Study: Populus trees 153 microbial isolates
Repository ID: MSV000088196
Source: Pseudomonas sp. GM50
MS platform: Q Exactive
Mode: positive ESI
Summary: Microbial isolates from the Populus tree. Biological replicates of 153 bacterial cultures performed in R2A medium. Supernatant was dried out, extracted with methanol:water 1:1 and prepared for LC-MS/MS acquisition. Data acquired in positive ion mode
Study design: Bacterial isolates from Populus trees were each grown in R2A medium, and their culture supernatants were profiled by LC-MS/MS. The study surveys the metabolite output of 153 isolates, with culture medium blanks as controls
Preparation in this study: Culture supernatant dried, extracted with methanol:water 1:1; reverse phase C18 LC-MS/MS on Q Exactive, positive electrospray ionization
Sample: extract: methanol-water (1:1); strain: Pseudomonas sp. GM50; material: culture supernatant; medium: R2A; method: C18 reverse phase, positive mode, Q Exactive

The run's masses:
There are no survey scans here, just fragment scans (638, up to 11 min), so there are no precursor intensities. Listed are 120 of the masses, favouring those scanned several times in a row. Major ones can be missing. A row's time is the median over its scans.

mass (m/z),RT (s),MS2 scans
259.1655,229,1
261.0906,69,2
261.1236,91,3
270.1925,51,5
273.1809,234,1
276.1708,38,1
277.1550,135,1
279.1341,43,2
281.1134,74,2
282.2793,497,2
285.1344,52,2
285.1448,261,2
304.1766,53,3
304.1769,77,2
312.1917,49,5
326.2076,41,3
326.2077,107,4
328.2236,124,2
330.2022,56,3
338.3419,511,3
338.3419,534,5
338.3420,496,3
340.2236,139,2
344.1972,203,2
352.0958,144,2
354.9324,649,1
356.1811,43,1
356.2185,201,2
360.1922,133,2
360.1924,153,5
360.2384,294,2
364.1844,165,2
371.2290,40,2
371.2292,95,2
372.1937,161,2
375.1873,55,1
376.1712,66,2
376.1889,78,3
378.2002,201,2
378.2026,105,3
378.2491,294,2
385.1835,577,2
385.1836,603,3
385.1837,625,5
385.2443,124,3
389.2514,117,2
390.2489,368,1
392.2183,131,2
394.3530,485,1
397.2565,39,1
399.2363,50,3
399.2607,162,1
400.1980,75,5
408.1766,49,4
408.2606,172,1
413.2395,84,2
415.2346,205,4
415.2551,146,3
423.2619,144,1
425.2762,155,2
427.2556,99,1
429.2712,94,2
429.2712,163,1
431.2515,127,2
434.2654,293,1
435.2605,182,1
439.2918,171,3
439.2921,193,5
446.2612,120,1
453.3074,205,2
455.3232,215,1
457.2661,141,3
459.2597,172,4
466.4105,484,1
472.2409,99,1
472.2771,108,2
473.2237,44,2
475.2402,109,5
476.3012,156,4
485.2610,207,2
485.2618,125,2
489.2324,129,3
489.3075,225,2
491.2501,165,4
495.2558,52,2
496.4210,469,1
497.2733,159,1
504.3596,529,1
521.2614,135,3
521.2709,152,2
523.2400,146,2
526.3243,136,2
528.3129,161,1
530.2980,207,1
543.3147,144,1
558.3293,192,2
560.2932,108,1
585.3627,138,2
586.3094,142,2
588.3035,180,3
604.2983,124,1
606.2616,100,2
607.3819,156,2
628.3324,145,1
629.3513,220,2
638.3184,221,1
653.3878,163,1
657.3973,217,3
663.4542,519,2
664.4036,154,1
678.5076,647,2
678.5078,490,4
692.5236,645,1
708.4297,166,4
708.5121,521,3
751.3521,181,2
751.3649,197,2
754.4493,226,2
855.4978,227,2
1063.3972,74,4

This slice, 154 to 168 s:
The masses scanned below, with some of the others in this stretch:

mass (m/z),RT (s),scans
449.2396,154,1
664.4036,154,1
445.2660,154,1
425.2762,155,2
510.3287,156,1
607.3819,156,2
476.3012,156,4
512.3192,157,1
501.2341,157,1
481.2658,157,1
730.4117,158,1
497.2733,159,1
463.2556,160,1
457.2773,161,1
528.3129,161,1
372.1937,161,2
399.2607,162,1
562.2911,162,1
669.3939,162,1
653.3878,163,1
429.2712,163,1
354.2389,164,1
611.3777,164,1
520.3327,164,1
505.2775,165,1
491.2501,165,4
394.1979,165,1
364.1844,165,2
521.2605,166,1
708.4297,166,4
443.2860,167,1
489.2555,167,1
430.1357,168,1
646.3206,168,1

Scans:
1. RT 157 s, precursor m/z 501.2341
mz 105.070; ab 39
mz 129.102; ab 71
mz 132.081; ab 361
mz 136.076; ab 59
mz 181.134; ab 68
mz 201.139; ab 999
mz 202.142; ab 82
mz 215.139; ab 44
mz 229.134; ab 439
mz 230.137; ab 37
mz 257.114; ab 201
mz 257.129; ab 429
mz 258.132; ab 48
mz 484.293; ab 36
Best ion formula, uncertain: C25H33N4O7+. Estimated probability 0.59.

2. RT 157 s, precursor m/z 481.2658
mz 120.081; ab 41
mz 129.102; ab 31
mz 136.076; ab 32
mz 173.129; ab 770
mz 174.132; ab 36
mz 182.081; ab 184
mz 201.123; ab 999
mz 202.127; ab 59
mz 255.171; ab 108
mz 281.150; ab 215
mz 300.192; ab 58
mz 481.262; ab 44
Likely formula C23H36N4O7 ([M+H]+, ion C23H37N4O7+). Estimated probability 1.00. Class: Polypeptides.
Structure candidates for C23H36N4O7 [M+H]+, most likely first: CCC(C)C(NC(=O)C(N)CO)C(=O)NC(C(=O)NC(Cc1ccc(O)cc1)C(=O)O)C(C)C (in silico): 0.06; CC(C)CC(NC(=O)C(N)CO)C(=O)NC(C(=O)NC(Cc1ccc(O)cc1)C(=O)O)C(C)C (in silico): 0.04; not listed: 0.90

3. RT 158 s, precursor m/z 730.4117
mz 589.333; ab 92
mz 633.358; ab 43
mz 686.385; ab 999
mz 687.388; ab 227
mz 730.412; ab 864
[M+Na]+ of C34H57N7O9; probably CC(C)C(NC(=O)C(NC(=O)C1CCCN1C(=O)C(N)C(C)O)C(C)C)C(=O)NC(C(=O)N1CCCC1C(=O)N1CCCC1C(=O)O)C(C)C or a near isomer. Estimated probability 0.75. Class: Polypeptides. Another ion of the same compound would help confirm this.

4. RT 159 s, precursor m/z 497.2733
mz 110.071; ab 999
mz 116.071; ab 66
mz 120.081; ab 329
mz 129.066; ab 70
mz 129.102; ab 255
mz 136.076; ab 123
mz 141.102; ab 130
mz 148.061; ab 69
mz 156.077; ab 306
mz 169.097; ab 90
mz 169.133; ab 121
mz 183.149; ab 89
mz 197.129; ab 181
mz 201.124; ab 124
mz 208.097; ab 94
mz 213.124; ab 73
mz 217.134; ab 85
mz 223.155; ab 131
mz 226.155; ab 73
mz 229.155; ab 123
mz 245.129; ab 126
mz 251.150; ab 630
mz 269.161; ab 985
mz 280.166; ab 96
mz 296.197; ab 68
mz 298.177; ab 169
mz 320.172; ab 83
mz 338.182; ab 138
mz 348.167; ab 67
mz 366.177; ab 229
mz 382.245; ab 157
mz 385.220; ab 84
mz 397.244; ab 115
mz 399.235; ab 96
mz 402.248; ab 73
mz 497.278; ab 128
Likely formula C22H36N6O7 ([M+H]+, ion C22H37N6O7+). Estimated probability 0.95. Class: Polypeptides.

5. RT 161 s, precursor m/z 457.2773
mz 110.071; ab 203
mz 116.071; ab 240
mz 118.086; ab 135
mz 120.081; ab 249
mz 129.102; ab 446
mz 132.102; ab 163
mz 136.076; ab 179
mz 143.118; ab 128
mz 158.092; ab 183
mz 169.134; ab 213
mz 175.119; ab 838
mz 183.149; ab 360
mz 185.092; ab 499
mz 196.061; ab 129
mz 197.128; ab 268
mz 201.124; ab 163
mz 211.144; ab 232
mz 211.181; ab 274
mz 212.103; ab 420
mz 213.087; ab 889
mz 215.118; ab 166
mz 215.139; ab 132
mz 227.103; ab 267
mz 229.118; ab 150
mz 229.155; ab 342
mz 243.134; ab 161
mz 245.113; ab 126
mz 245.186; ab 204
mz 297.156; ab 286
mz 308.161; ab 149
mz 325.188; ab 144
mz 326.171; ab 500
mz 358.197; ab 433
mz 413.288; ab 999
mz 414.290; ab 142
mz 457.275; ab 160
Ranked ion formulas (unconfirmed): C20H37N6O6+ 0.34. Neutral losses: CO2 to 413.288. Small ions: 169.134 C9H17N2O+, 158.092 C6H12N3O2+, 136.076 C8H10NO+, 116.071 C5H10NO2+, 110.071 C5H8N3+. Commonly read as 136.076 (tyrosine immonium), 110.071 (histidine immonium), though other structures fit.

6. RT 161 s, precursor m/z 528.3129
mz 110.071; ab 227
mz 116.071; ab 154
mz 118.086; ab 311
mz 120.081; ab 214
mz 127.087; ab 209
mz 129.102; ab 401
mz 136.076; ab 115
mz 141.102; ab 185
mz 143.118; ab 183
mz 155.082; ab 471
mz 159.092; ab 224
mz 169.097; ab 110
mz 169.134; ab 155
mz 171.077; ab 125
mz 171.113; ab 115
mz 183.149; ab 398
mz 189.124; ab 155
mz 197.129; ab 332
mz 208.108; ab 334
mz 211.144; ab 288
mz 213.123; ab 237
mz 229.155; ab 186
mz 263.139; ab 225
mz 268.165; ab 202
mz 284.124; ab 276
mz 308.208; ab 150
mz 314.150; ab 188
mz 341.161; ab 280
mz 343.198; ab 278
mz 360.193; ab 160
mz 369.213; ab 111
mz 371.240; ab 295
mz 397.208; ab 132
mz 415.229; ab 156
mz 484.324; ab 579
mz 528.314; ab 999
Neutral losses: CO2 to 484.324. Small ions: 159.092 C10H11N2+, 155.082 C7H11N2O2+, 127.087 C6H11N2O+, 118.086 C5H12NO2+, 110.071 C5H8N3+. Commonly read as 159.092 (tryptophan immonium), 110.071 (histidine immonium), though other structures fit.

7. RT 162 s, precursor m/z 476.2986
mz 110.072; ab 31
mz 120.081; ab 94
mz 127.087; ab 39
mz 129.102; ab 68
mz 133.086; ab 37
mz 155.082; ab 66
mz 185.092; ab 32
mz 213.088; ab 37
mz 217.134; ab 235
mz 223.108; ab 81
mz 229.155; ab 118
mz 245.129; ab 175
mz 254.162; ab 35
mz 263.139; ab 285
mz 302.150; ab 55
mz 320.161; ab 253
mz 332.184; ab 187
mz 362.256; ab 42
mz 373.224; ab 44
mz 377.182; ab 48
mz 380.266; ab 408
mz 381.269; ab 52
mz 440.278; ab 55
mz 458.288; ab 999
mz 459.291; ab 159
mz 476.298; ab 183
Ranked ion formulas (unconfirmed): C23H38N7O4+ 0.28. Neutral losses: H2O to 458.288. Small ions: 155.082 C7H11N2O2+.

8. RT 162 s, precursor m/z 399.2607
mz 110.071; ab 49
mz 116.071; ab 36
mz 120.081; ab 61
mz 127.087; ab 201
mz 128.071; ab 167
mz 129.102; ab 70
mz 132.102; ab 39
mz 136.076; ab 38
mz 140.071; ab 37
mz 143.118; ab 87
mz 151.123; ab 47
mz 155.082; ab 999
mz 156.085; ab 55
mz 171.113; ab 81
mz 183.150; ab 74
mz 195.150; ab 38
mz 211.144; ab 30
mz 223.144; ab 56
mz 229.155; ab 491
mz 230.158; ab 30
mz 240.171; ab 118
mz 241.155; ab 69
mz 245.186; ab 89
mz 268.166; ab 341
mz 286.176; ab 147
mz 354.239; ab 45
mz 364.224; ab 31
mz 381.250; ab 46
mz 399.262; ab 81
Likely formula C19H34N4O5 ([M+H]+, ion C19H35N4O5+). Estimated probability 0.97. Class: Polypeptides.

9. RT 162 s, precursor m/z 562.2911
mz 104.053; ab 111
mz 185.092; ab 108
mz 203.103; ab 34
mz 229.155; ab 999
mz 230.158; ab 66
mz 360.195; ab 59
Likely formula C24H43N5O8S ([M+H]+, ion C24H44N5O8S+). Estimated probability 0.91.

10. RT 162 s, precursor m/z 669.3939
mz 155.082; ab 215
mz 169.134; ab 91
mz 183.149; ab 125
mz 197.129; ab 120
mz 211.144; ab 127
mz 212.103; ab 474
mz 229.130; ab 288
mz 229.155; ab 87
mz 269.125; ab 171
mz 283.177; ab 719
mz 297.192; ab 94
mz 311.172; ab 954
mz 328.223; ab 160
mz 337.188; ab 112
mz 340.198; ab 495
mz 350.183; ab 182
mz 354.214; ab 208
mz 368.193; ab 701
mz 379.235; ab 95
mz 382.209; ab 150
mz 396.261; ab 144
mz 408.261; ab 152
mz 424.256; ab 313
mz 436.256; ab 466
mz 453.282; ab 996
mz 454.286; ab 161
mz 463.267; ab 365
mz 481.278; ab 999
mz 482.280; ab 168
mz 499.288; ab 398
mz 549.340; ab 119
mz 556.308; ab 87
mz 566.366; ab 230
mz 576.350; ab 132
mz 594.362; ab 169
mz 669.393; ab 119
Likely formula C30H52N8O9 ([M+H]+, ion C30H53N8O9+). Estimated probability 0.90. Class: Polypeptides.

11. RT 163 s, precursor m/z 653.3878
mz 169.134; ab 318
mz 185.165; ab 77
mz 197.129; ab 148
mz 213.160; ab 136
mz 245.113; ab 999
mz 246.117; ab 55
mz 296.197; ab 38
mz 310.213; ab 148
[M+H]+ of C31H52N6O9; a weak lead is CC(C)CC(NC(=O)C(N)C(C)C)C(=O)N1CCCC1C(=O)NC(C(=O)N1CCCC1C(=O)NC(CCC(=O)O)C(=O)O)C(C)C or something close to it. Estimated probability 0.57.

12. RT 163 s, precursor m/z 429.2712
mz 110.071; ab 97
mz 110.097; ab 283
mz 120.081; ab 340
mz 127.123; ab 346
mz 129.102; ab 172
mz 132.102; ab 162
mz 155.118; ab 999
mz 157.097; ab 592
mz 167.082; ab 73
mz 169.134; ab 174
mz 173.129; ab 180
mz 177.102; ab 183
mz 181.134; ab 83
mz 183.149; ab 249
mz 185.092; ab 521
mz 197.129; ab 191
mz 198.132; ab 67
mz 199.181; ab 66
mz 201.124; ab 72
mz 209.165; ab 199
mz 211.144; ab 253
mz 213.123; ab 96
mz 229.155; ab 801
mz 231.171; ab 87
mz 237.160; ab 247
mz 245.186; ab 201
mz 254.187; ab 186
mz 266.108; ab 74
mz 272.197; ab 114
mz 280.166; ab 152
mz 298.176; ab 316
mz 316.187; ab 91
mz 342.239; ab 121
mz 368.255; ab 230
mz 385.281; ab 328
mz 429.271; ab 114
Likely formula C20H36N4O6 ([M+H]+, ion C20H37N4O6+). Estimated probability 0.88.

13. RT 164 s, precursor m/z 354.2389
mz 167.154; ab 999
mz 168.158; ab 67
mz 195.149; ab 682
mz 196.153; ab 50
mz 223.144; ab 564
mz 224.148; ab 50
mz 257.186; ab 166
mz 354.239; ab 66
Likely formula C18H31N3O4 ([M+H]+, ion C18H32N3O4+). Estimated probability 0.92. Class: Carboxylic acids and derivatives.

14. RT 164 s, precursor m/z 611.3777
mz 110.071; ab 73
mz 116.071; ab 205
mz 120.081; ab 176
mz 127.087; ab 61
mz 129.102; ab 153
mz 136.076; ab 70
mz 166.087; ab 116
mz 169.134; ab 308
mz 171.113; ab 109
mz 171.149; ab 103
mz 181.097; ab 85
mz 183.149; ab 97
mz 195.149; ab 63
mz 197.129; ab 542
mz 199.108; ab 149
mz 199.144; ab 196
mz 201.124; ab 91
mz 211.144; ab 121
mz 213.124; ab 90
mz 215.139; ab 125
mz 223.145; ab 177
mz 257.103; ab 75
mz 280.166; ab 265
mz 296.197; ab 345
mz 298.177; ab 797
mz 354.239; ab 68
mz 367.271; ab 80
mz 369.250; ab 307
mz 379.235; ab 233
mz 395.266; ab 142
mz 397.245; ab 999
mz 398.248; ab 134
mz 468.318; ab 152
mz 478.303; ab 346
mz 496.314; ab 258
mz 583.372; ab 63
Likely formula C29H50N6O8 ([M+H]+, ion C29H51N6O8+). Estimated probability 0.93. Class: Polypeptides.
Structure candidates for C29H50N6O8 [M+H]+, most likely first: CC(C)C(NC(=O)C(NC(=O)C1CCCN1C(=O)C(N)C(C)O)C(C)C)C(=O)NC(C(=O)N1CCCC1C(=O)O)C(C)C (in silico): 0.19; not listed: 0.81

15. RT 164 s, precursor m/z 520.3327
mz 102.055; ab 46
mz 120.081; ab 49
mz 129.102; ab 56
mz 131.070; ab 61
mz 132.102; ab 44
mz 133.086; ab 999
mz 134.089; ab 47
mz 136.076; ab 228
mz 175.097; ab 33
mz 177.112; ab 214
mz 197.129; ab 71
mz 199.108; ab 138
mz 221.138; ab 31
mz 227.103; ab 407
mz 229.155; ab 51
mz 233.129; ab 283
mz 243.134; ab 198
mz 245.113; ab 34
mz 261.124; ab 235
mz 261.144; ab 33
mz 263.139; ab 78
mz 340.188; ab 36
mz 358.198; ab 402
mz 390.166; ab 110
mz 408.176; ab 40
The ion is C22H50NO12+. Some main peaks are unassigned, so the spectrum may be mixed.

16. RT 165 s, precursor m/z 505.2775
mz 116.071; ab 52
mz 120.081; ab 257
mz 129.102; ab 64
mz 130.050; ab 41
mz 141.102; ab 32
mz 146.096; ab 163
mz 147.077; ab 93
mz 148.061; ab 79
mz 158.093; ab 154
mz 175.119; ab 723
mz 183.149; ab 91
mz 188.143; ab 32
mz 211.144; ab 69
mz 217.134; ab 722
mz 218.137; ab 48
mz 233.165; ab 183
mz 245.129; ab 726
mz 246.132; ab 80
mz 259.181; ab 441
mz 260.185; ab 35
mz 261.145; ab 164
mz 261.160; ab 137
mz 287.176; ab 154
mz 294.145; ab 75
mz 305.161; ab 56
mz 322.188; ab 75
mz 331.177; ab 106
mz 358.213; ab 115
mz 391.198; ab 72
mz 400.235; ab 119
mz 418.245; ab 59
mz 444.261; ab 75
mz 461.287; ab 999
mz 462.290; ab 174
Best ion formula, uncertain: C24H37N6O6+. Estimated probability 0.76.

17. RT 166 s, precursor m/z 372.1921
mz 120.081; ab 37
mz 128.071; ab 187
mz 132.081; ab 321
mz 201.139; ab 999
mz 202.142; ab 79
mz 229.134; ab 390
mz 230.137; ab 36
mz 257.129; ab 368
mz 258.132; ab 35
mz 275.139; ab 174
Likely formula C20H25N3O4 ([M+H]+, ion C20H26N3O4+). Estimated probability 0.98. Class: Carboxylic acids and derivatives.

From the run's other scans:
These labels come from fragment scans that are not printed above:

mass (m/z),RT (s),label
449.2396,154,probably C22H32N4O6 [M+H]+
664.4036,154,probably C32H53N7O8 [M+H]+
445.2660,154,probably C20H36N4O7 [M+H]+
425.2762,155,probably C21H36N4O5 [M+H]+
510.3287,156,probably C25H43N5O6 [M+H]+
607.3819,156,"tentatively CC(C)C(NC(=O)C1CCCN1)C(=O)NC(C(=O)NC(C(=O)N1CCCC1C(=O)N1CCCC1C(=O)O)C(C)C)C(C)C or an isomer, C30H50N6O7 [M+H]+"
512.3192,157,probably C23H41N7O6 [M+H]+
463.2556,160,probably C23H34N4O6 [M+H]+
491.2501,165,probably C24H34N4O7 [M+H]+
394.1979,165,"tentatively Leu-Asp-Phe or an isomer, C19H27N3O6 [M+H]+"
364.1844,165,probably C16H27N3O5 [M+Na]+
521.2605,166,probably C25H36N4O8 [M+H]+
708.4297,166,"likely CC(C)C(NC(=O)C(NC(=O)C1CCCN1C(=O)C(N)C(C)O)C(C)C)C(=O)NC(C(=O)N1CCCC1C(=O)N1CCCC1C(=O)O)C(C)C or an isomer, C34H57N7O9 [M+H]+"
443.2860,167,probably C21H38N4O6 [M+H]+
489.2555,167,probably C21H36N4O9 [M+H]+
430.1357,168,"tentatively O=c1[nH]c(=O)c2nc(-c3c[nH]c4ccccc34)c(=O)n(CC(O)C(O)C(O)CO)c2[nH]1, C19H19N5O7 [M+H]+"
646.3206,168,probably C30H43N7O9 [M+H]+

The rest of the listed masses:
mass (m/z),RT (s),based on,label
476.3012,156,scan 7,unlabelled
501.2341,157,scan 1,tentatively C25H33N4O7+
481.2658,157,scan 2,probably C23H36N4O7 [M+H]+
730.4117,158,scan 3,"likely CC(C)C(NC(=O)C(NC(=O)C1CCCN1C(=O)C(N)C(C)O)C(C)C)C(=O)NC(C(=O)N1CCCC1C(=O)N1CCCC1C(=O)O)C(C)C or an isomer, C34H57N7O9 [M+Na]+"
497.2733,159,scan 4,probably C22H36N6O7 [M+H]+
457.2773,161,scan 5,unlabelled
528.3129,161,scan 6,unlabelled
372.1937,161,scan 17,probably C20H25N3O4 [M+H]+
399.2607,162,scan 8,probably C19H34N4O5 [M+H]+
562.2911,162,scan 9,probably C24H43N5O8S [M+H]+
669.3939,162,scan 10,probably C30H52N8O9 [M+H]+
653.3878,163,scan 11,"tentatively CC(C)CC(NC(=O)C(N)C(C)C)C(=O)N1CCCC1C(=O)NC(C(=O)N1CCCC1C(=O)NC(CCC(=O)O)C(=O)O)C(C)C or an isomer, C31H52N6O9 [M+H]+"
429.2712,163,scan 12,probably C20H36N4O6 [M+H]+
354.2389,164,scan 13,probably C18H31N3O4 [M+H]+
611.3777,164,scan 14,probably C29H50N6O8 [M+H]+
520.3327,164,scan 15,probably C22H50NO12+ (the spectrum may be mixed)
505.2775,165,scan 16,tentatively C24H37N6O6+